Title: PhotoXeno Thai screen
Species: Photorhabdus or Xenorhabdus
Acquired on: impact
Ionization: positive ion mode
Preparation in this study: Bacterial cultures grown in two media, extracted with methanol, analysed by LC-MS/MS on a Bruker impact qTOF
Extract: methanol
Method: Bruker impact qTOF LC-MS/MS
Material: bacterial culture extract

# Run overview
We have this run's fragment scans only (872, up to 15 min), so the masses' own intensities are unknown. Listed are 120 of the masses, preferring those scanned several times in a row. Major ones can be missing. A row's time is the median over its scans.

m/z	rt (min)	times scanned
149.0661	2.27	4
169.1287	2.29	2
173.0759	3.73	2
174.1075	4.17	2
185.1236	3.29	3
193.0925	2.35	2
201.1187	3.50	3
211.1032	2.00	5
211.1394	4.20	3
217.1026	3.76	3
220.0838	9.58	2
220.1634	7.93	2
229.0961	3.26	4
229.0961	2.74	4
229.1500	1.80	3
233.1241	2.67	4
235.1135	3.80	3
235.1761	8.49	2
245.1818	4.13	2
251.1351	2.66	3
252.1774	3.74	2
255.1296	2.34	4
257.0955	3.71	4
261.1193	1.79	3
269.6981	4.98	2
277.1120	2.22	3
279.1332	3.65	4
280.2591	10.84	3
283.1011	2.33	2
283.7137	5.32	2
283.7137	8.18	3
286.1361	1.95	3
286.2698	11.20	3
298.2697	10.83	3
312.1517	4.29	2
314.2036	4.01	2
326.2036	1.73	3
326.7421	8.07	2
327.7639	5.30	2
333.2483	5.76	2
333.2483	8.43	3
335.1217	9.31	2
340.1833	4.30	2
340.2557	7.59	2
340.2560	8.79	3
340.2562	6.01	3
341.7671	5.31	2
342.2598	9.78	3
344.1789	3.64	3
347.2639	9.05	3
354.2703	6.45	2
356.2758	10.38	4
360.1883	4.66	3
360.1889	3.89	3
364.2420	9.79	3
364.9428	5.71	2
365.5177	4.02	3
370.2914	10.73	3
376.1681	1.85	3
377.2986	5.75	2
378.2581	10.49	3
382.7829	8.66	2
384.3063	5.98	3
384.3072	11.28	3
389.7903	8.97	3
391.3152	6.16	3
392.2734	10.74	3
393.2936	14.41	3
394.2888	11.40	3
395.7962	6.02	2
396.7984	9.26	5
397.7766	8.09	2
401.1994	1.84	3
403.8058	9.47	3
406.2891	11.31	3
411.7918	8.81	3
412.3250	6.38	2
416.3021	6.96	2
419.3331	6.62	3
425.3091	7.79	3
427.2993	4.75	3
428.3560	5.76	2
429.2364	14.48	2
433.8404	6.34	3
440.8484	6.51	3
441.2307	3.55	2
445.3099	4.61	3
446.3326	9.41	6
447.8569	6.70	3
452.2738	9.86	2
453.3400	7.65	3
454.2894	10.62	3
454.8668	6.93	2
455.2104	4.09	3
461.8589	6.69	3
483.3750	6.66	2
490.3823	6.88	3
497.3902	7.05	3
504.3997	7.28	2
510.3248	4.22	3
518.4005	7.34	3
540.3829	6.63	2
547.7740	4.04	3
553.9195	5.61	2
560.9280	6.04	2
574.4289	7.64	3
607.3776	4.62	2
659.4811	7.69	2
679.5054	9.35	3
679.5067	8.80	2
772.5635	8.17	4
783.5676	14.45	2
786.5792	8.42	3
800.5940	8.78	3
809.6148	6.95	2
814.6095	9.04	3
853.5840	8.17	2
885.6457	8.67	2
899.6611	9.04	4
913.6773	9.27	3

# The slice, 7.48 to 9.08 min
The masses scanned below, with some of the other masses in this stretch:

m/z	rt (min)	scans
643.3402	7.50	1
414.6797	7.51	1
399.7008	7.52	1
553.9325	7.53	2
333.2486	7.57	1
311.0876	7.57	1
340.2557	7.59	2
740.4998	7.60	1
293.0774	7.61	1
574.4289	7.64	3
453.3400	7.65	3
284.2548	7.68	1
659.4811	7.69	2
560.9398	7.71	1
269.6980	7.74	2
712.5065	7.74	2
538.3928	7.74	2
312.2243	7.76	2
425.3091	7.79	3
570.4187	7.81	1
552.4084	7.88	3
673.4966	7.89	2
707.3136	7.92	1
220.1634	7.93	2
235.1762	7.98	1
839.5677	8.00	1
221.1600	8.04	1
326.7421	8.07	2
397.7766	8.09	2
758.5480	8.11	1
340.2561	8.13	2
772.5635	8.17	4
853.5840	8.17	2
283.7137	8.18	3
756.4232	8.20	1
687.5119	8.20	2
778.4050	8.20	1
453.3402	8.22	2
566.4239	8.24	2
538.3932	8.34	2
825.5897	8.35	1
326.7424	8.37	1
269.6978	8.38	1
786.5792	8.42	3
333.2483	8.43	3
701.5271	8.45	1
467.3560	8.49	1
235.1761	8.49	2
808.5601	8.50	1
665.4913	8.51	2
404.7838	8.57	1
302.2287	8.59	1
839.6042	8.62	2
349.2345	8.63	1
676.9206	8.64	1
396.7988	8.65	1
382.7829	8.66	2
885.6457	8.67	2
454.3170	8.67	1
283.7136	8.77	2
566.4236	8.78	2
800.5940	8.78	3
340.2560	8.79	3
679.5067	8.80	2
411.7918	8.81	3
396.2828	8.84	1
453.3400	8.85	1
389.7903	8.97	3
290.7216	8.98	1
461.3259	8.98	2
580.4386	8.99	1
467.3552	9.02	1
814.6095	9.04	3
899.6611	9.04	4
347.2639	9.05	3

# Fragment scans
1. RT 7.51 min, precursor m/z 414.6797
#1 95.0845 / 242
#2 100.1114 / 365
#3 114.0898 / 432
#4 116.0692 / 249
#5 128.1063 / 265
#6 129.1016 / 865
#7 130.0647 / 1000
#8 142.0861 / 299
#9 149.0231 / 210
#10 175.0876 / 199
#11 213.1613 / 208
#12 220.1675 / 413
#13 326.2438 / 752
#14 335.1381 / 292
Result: By mass alone: 116.0692 C5H10NO2+, 100.1114 C6H14N+.

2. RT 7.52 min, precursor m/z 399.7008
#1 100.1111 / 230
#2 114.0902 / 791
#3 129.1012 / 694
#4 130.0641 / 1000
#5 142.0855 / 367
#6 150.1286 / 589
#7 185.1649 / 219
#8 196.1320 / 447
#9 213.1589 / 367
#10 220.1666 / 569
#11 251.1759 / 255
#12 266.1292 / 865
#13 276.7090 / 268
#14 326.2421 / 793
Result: By mass alone: 150.1286 C10H16N+, 100.1111 C6H14N+.

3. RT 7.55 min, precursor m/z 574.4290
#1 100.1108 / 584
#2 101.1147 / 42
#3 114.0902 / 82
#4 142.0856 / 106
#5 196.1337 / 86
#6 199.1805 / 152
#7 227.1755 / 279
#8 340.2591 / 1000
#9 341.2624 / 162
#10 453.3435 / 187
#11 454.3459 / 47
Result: C32H56N5O4+; most likely C32H55N5O4 as [M+H]+. No structure assigned. Estimated probability 0.98.
Peak assignments:
199.1805 C11H23N2O+
196.1337 C11H18NO2+
114.0902 C6H12NO+
100.1108 C6H14N+
Ranked candidates for C32H55N5O4 [M+H]+:
CC(C)C(NC(=O)C(C(C)C)N(C)C)C(=O)N(C)C(C(=O)N(C)C(C(=O)NCCc1ccccc1)C(C)C)C(C)C (in silico) (0.13)
Rhabdopeptide 2, CNC(C(=O)N(C)C(CC(C)C)C(=O)NC(C(=O)N(C)C(C(=O)NCCc1ccccc1)C(C)C)C(C)C)C(C)C (0.12)
Rhabdopeptide 1, CNC(CC(C)C)C(=O)N(C)C(C(=O)NC(C(=O)N(C)C(C(=O)NCCc1ccccc1)C(C)C)C(C)C)C(C)C (0.10)
CNC(CC(C)C)C(=O)NC(C(=O)N(C)C(C(=O)N(C)C(C(=O)NCCc1ccccc1)C(C)C)C(C)C)C(C)C (0.08)
none of these (0.57)

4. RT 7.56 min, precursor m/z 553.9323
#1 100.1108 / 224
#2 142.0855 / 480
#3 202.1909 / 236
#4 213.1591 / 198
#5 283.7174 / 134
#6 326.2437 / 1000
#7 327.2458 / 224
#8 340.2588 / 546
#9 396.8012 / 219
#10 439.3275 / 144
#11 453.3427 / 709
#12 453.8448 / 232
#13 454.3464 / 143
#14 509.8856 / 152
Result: By mass alone: 100.1108 C6H14N+.

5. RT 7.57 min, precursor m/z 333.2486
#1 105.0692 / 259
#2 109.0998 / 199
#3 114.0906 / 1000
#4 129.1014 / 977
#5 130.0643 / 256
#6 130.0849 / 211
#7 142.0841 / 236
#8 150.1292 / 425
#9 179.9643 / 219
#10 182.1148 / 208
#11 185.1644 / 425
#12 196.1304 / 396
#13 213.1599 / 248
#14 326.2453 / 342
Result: Tentative formulas, best first: C20H33N2O2+, score 0.15.

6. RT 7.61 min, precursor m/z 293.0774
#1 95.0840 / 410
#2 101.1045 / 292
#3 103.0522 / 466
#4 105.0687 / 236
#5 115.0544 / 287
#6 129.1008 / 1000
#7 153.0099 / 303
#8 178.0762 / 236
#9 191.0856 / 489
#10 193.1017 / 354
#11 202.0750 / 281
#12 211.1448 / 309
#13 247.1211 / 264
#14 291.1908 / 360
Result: Tentative formulas, best first: C10H17N2O6S+, score 0.08.

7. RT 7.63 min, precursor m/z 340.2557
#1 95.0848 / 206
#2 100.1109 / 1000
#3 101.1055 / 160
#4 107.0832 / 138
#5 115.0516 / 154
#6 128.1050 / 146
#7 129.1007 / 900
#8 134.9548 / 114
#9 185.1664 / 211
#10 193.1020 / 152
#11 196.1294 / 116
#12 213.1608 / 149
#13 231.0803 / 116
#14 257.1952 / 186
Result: Tentative composition C18H34N3O3+. Possibly formed in the source. Estimated probability 0.84.
Peak assignments:
128.1050 C7H14NO+
115.0516 C9H7+
107.0832 C8H11+
101.1055 C5H13N2+
100.1109 C6H14N+
95.0848 C7H11+

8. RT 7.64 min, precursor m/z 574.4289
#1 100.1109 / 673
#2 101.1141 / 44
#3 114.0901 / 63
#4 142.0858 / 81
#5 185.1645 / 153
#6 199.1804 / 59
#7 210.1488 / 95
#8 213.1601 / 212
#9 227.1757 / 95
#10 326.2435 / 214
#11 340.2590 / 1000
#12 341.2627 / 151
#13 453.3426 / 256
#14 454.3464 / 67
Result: C32H56N5O4+; most likely C32H55N5O4 as [M+H]+. No structure assigned. Estimated probability 0.98.
Peak assignments:
210.1488 C12H20NO2+
199.1804 C11H23N2O+
185.1645 C10H21N2O+
114.0901 C6H12NO+
100.1109 C6H14N+
Ranked candidates for C32H55N5O4 [M+H]+:
CC(C)C(NC(=O)C(C(C)C)N(C)C)C(=O)N(C)C(C(=O)N(C)C(C(=O)NCCc1ccccc1)C(C)C)C(C)C (in silico) (0.13)
Rhabdopeptide 2, CNC(C(=O)N(C)C(CC(C)C)C(=O)NC(C(=O)N(C)C(C(=O)NCCc1ccccc1)C(C)C)C(C)C)C(C)C (0.12)
Rhabdopeptide 1, CNC(CC(C)C)C(=O)N(C)C(C(=O)NC(C(=O)N(C)C(C(=O)NCCc1ccccc1)C(C)C)C(C)C)C(C)C (0.10)
CNC(CC(C)C)C(=O)NC(C(=O)N(C)C(C(=O)N(C)C(C(=O)NCCc1ccccc1)C(C)C)C(C)C)C(C)C (0.08)
none of these (0.57)

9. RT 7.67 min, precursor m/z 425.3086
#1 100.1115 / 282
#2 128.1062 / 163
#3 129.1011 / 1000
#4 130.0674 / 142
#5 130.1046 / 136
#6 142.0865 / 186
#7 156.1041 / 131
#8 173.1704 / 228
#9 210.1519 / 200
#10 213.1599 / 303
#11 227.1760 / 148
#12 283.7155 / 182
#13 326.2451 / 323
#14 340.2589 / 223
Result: By mass alone: 100.1115 C6H14N+.

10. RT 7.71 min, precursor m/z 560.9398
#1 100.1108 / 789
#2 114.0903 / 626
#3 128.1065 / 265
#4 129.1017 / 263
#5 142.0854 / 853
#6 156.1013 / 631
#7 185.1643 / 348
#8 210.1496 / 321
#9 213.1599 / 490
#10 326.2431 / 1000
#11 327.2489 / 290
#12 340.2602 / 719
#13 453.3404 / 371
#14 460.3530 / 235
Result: By mass alone: 100.1108 C6H14N+.

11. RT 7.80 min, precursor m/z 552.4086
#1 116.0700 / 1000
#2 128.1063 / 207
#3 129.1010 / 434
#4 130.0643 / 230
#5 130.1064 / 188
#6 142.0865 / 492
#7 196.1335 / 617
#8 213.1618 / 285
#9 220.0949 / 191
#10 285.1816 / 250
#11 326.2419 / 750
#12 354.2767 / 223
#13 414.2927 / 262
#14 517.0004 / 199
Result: The ion is C29H54N5O5+. This ion alone may not settle the call. Estimated probability 0.95.
Peak assignments:
414.2927 C21H40N3O5+ loss of C8H14N2
354.2767 C19H36N3O3+ loss of C10H18N2O2
326.2419 C17H32N3O3+
220.0949 C12H14NO3+
196.1335 C11H18NO2+
130.0643 C9H8N+
128.1063 C7H14NO+
116.0700 C5H10NO2+

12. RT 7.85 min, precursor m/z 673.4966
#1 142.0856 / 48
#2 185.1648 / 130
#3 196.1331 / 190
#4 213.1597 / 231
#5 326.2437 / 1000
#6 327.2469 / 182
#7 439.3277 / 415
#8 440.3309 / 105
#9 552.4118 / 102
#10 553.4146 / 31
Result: C37H65N6O5+; most likely C37H64N6O5 as [M+H]+. No structure assigned. Estimated probability 0.98. Likely class: Carboxylic acids and derivatives.
Peak assignments:
196.1331 C11H18NO2+
185.1648 C10H21N2O+
Ranked candidates for C37H64N6O5 [M+H]+:
CNC(C(=O)NC(C(=O)N(C)C(C(=O)N(C)C(C(=O)N(C)C(C(=O)NCCc1ccccc1)C(C)C)C(C)C)C(C)C)C(C)C)C(C)C (0.50)
none of these (0.50)

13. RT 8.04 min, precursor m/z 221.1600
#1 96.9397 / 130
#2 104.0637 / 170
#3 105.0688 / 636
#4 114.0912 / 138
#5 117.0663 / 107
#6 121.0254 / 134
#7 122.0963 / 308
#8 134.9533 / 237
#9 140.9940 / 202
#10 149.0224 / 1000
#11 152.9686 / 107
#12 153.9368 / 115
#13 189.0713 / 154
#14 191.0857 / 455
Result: No annotation.

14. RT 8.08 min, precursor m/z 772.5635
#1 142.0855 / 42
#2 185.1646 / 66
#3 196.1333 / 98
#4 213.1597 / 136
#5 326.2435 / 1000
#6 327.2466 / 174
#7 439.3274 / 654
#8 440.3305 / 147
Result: C42H74N7O6+; most likely C42H73N7O6 as [M+H]+. No structure assigned. Estimated probability 0.95.
Peak assignments:
196.1333 C11H18NO2+
185.1646 C10H21N2O+
Ranked candidates for C42H73N7O6 [M+H]+:
Rhabdopeptide O, CNC(C(=O)NC(C(=O)N(C)C(C(=O)N(C)C(C(=O)NC(C(=O)N(C)C(C(=O)NCCc1ccccc1)C(C)C)C(C)C)C(C)C)C(C)C)C(C)C)C(C)C (0.12)
CNC(C(=O)NC(C(=O)N(C)C(C(=O)N(C)C(C(=O)N(C)C(C(=O)NC(C(=O)NCCc1ccccc1)C(C)C)C(C)C)C(C)C)C(C)C)C(C)C)C(C)C (in silico) (0.06)
none of these (0.82)

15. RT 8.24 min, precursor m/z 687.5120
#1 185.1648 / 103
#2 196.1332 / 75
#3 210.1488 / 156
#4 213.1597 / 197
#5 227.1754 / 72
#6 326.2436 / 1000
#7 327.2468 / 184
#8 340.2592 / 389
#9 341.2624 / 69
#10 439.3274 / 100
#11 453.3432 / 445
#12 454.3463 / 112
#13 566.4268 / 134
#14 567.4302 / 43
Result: C38H67N6O5+; most likely C38H66N6O5 as [M+H]+. No structure assigned. Estimated probability 0.96.
Peak assignments:
210.1488 C12H20NO2+
196.1332 C11H18NO2+
185.1648 C10H21N2O+
Ranked candidates for C38H66N6O5 [M+H]+:
CNC(C(=O)NC(C(=O)N(C)C(C(=O)N(C)C(C(=O)N(C)C(CC(C)C)C(=O)NCCc1ccccc1)C(C)C)C(C)C)C(C)C)C(C)C (in silico) (0.08)
CNC(CC(C)C)C(=O)N(C)C(C(=O)NC(C(=O)N(C)C(C(=O)N(C)C(C(=O)NCCc1ccccc1)C(C)C)C(C)C)C(C)C)C(C)C (0.05)
CNC(CC(C)C)C(=O)NC(C(=O)N(C)C(C(=O)N(C)C(C(=O)N(C)C(C(=O)NCCc1ccccc1)C(C)C)C(C)C)C(C)C)C(C)C (0.05)
none of these (0.82)

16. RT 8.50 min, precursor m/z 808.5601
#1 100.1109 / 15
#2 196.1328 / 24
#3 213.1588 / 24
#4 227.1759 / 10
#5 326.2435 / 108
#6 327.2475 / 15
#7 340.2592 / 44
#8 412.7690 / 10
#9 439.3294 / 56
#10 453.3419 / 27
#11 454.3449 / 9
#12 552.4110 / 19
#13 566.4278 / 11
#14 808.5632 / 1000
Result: C43H75N7NaO6+; most likely C43H75N7O6 as [M+Na]+. No structure assigned. Estimated probability 0.73. Likely class: Carboxylic acids and derivatives. This ion alone may not settle the call.
Peak assignments:
808.5632 C43H75N7NaO6+ precursor
196.1328 C11H18NO2+
100.1109 C6H14N+

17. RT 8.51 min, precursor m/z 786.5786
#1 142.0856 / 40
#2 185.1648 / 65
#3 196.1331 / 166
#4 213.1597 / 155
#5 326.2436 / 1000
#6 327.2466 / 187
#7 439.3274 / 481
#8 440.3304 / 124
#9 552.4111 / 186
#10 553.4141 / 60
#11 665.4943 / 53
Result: Comes out with scan 16, and the two masses fit one molecule, C43H75N7O6, as [M+Na]+ there and [M+H]+ here. [M+H]+ of C43H75N7O6; a weak lead is CNC(C(=O)NC(C(=O)N(C)C(C(=O)N(C)C(C(=O)N(C)C(C(=O)N(C)C(C(=O)NCCc1ccccc1)C(C)C)C(C)C)C(C)C)C(C)C)C(C)C)C(C)C or something close to it. Estimated probability 0.51.
Peak assignments:
196.1331 C11H18NO2+
185.1648 C10H21N2O+
Ranked candidates for C43H75N7O6 [M+H]+:
CNC(C(=O)NC(C(=O)N(C)C(C(=O)N(C)C(C(=O)N(C)C(C(=O)N(C)C(C(=O)NCCc1ccccc1)C(C)C)C(C)C)C(C)C)C(C)C)C(C)C)C(C)C (0.33)
CC(C)C(N)C(=O)N(C)C(C(=O)N(C)C(C(=O)N(C)C(C(=O)N(C)C(C(=O)N(C)C(C(=O)NCCc1ccccc1)C(C)C)C(C)C)C(C)C)C(C)C)C(C)C (in silico) (0.04)
none of these (0.63)

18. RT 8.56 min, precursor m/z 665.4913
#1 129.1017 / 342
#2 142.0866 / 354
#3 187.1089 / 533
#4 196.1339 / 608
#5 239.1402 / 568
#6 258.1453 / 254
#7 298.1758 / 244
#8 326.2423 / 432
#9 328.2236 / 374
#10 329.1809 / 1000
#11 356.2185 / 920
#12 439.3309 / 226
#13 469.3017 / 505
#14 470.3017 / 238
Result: Unassigned.

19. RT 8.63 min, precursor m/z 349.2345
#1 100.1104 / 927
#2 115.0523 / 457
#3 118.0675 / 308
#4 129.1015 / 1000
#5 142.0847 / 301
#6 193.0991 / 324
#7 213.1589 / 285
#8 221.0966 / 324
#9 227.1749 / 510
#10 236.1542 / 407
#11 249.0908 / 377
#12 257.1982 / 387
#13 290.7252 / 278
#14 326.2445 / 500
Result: By mass alone: 100.1104 C6H14N+.

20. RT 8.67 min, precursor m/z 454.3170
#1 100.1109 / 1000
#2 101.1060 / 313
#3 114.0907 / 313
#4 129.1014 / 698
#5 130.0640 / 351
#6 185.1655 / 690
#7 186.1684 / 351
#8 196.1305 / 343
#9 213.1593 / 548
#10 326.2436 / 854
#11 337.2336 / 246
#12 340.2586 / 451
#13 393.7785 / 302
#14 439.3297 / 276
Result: By mass alone: 101.1060 C5H13N2+, 100.1109 C6H14N+.

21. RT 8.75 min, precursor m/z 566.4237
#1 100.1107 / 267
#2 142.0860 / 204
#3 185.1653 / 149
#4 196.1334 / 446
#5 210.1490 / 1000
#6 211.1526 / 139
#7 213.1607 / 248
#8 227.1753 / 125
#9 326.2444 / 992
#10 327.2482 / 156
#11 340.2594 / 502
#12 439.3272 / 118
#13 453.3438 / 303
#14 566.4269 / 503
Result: Tentative composition C30H56N5O5+. Estimated probability 0.61.
Peak assignments:
566.4269 C30H56N5O5+ precursor
340.2594 C18H34N3O3+
326.2444 C17H32N3O3+
227.1753 C12H23N2O2+
210.1490 C12H20NO2+
196.1334 C11H18NO2+
185.1653 C10H21N2O+
100.1107 C6H14N+

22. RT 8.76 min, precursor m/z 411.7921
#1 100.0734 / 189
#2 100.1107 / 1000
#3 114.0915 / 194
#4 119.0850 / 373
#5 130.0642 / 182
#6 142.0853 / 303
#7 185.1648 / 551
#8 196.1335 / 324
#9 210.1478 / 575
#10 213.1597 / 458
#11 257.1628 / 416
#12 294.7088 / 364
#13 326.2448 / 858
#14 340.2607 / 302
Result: By mass alone: 100.1107 C6H14N+.

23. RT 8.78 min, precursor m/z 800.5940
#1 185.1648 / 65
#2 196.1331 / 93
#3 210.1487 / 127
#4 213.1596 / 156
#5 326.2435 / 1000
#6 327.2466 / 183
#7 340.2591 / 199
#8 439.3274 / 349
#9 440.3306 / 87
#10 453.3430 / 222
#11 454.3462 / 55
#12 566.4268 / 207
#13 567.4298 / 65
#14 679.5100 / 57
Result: C44H78N7O6+; most likely C44H77N7O6 as [M+H]+. No structure assigned. Estimated probability 0.75.
Peak assignments:
210.1487 C12H20NO2+
196.1331 C11H18NO2+
185.1648 C10H21N2O+
Ranked candidates for C44H77N7O6 [M+H]+:
Rhabdopeptide 5, CNC(CC(C)C)C(=O)N(C)C(C(=O)NC(C(=O)N(C)C(C(=O)N(C)C(C(=O)N(C)C(C(=O)NCCc1ccccc1)C(C)C)C(C)C)C(C)C)C(C)C)C(C)C (0.15)
CNC(CC(C)C)C(=O)NC(C(=O)N(C)C(C(=O)N(C)C(C(=O)N(C)C(C(=O)N(C)C(C(=O)NCCc1ccccc1)C(C)C)C(C)C)C(C)C)C(C)C)C(C)C (0.05)
CC(C)C(NC(=O)C(C(C)C)N(C)C)C(=O)N(C)C(C(=O)N(C)C(C(=O)N(C)C(C(=O)N(C)C(C(=O)NCCc1ccccc1)C(C)C)C(C)C)C(C)C)C(C)C (in silico) (0.05)
none of these (0.75)

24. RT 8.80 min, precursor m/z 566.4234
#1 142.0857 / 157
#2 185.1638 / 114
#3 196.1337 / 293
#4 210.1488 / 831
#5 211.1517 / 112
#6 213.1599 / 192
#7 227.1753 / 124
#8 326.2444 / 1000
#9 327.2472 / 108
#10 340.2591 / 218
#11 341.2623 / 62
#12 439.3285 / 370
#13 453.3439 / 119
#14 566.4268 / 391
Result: Tentative composition C30H56N5O5+. Estimated probability 0.61.
Peak assignments:
566.4268 C30H56N5O5+ precursor
340.2591 C18H34N3O3+
326.2444 C17H32N3O3+
227.1753 C12H23N2O2+
210.1488 C12H20NO2+
196.1337 C11H18NO2+
185.1638 C10H21N2O+

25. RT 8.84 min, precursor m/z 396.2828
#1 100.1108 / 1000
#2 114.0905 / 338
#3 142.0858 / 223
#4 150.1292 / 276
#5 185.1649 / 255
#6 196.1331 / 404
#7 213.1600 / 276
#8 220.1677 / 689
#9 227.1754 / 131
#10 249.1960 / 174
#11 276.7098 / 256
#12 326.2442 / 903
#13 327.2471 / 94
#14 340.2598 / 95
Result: Tentative formulas, best first: C21H38N3O4+, score 0.39. By mass alone: 100.1108 C6H14N+.

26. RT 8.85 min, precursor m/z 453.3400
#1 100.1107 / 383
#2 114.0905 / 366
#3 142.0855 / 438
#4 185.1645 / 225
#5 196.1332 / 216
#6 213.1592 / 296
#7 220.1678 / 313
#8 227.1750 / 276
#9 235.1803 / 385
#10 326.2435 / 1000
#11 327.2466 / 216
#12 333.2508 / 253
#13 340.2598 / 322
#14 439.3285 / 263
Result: Tentative composition C24H45N4O4+. The call may need more than this one scan. Estimated probability 0.53.
Peak assignments:
439.3285 C23H43N4O4+ loss of CH2
235.1803 C14H23N2O+
227.1750 C12H23N2O2+
220.1678 C14H22NO+
196.1332 C11H18NO2+
185.1645 C10H21N2O+
114.0905 C6H12NO+
100.1107 C6H14N+
Ranked candidates for C24H44N4O4 [M+H]+:
O=C1CCCCC(=O)NCCCCCCNC(=O)CCCCC(=O)NCCCCCCN1 (0.17)
none of these (0.83)

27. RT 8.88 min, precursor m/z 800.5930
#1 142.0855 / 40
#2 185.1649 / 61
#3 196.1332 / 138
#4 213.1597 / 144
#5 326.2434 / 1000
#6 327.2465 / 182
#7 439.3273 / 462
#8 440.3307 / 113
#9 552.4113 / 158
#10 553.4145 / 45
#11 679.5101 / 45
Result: C44H78N7O6+; most likely C44H77N7O6 as [M+H]+. No structure assigned. Estimated probability 0.78.
Peak assignments:
196.1332 C11H18NO2+
185.1649 C10H21N2O+
Ranked candidates for C44H77N7O6 [M+H]+:
CNC(C(=O)NC(C(=O)N(C)C(C(=O)N(C)C(C(=O)N(C)C(C(=O)N(C)C(CC(C)C)C(=O)NCCc1ccccc1)C(C)C)C(C)C)C(C)C)C(C)C)C(C)C (in silico) (0.12)
Rhabdopeptide 5, CNC(CC(C)C)C(=O)N(C)C(C(=O)NC(C(=O)N(C)C(C(=O)N(C)C(C(=O)N(C)C(C(=O)NCCc1ccccc1)C(C)C)C(C)C)C(C)C)C(C)C)C(C)C (0.06)
none of these (0.82)

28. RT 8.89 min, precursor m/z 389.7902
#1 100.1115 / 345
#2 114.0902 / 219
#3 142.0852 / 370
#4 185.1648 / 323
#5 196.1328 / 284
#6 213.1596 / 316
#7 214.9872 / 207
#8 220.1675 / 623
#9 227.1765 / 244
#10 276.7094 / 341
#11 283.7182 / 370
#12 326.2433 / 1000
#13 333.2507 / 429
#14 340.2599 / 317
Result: By mass alone: 100.1115 C6H14N+.

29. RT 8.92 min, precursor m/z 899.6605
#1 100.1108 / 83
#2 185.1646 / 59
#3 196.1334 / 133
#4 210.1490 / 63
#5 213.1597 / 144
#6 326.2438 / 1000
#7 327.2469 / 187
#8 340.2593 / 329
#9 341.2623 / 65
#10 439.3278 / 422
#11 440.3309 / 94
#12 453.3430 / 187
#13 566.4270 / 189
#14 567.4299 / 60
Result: [M+H]+ of C49H86N8O7; a weak lead is CNC(C(=O)NC(C(=O)N(C)C(C(=O)N(C)C(C(=O)N(C)C(C(=O)N(C)C(C(=O)N(C)C(C(=O)NCCc1ccccc1)C(C)C)C(C)C)C(C)C)C(C)C)C(C)C)C(C)C)C(C)C or something close to it. Estimated probability 0.62.
Peak assignments:
210.1490 C12H20NO2+
196.1334 C11H18NO2+
185.1646 C10H21N2O+
100.1108 C6H14N+

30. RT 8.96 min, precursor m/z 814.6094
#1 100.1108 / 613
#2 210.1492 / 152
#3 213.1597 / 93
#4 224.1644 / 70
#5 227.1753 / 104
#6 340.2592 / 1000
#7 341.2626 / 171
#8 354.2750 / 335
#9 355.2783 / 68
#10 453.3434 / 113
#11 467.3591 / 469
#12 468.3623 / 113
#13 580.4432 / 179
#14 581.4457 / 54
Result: Tentative composition C45H80N7O6+. Estimated probability 0.54.
Peak assignments:
227.1753 C12H23N2O2+
224.1644 C13H22NO2+
210.1492 C12H20NO2+
100.1108 C6H14N+

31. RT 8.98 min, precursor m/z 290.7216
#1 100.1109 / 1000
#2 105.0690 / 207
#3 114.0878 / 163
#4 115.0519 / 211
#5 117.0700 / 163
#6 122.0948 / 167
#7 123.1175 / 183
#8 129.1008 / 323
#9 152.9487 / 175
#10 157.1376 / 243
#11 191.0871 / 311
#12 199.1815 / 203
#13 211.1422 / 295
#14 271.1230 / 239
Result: No confident match or formula.

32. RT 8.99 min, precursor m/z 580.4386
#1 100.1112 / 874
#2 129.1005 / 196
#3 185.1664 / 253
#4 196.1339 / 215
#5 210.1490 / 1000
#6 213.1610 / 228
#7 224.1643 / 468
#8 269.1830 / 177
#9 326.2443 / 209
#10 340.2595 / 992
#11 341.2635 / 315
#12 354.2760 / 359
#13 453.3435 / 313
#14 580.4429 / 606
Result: By mass alone: 100.1112 C6H14N+.

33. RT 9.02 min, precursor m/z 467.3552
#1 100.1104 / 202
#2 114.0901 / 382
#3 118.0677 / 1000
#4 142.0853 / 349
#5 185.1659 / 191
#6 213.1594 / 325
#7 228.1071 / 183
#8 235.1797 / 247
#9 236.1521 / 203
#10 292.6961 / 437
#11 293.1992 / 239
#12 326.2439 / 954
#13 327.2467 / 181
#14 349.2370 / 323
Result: By mass alone: 100.1104 C6H14N+.

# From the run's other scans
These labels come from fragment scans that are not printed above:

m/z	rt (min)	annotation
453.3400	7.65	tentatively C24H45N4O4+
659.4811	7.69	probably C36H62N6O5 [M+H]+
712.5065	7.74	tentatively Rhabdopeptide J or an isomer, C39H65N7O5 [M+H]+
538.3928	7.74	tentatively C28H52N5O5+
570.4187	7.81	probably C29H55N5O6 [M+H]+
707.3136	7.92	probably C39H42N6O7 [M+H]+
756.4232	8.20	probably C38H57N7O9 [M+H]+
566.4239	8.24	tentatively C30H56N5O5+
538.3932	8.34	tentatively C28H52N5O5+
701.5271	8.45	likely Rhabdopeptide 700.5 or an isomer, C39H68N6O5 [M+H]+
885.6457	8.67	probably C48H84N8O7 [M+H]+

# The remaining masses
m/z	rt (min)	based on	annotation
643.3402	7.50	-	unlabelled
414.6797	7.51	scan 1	unlabelled
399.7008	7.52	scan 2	unlabelled
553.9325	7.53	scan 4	unlabelled
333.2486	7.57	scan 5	unlabelled
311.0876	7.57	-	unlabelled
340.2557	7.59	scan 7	tentatively C18H34N3O3+
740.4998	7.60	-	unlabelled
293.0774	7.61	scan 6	unlabelled
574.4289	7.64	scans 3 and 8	probably C32H55N5O4 [M+H]+
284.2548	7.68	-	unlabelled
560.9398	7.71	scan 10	unlabelled
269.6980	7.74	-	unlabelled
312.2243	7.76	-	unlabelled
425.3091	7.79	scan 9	unlabelled
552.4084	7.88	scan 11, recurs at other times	probably C29H54N5O5+ (perhaps background, or a peak's tail)
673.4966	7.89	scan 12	probably C37H64N6O5 [M+H]+
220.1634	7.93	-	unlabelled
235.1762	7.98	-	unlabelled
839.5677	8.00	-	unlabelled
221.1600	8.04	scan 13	unlabelled
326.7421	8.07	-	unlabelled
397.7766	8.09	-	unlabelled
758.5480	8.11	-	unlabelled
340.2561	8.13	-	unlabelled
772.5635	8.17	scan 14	probably C42H73N7O6 [M+H]+
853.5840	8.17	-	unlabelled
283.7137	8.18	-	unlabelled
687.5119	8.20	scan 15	probably C38H66N6O5 [M+H]+
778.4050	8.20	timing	probably [M+Na]+ of the molecule that gives 756.4232 (C38H57N7O9)
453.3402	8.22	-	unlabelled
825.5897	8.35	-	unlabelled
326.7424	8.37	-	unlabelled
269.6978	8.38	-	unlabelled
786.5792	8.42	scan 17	tentatively CNC(C(=O)NC(C(=O)N(C)C(C(=O)N(C)C(C(=O)N(C)C(C(=O)N(C)C(C(=O)NCCc1ccccc1)C(C)C)C(C)C)C(C)C)C(C)C)C(C)C)C(C)C or an isomer, C43H75N7O6 [M+H]+
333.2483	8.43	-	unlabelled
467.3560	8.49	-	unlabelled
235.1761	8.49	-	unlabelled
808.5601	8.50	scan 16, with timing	probably [M+Na]+ of the molecule that gives 786.5792 (C43H75N7O6)
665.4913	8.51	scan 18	unlabelled
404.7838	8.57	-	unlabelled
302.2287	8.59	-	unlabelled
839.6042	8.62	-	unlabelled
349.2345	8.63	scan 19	unlabelled
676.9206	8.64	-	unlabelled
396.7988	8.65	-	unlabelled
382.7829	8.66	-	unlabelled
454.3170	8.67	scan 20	unlabelled
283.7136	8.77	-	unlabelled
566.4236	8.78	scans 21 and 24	tentatively C30H56N5O5+
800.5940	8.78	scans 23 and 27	probably C44H77N7O6 [M+H]+
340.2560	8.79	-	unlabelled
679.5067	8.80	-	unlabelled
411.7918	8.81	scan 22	unlabelled
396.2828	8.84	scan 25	unlabelled
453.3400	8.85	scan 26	tentatively C24H45N4O4+
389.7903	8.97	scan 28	unlabelled
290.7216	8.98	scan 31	unlabelled
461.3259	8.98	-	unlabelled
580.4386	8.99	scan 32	unlabelled
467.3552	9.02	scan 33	unlabelled
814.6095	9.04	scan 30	tentatively C45H80N7O6+
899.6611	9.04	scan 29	tentatively CNC(C(=O)NC(C(=O)N(C)C(C(=O)N(C)C(C(=O)N(C)C(C(=O)N(C)C(C(=O)N(C)C(C(=O)NCCc1ccccc1)C(C)C)C(C)C)C(C)C)C(C)C)C(C)C)C(C)C)C(C)C or an isomer, C49H86N8O7 [M+H]+
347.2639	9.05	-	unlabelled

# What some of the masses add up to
- At 8.20 min, 2 masses probably come from one molecule, C38H57N7O9: 756.4232 [M+H]+ and 778.4050 [M+Na]+.
- At 8.42 min, 2 masses probably come from one molecule, tentatively CNC(C(=O)NC(C(=O)N(C)C(C(=O)N(C)C(C(=O)N(C)C(C(=O)N(C)C(C(=O)NCCc1ccccc1)C(C)C)C(C)C)C(C)C)C(C)C)C(C)C)C(C)C or an isomer (C43H75N7O6): 786.5792 [M+H]+ and 808.5601 [M+Na]+.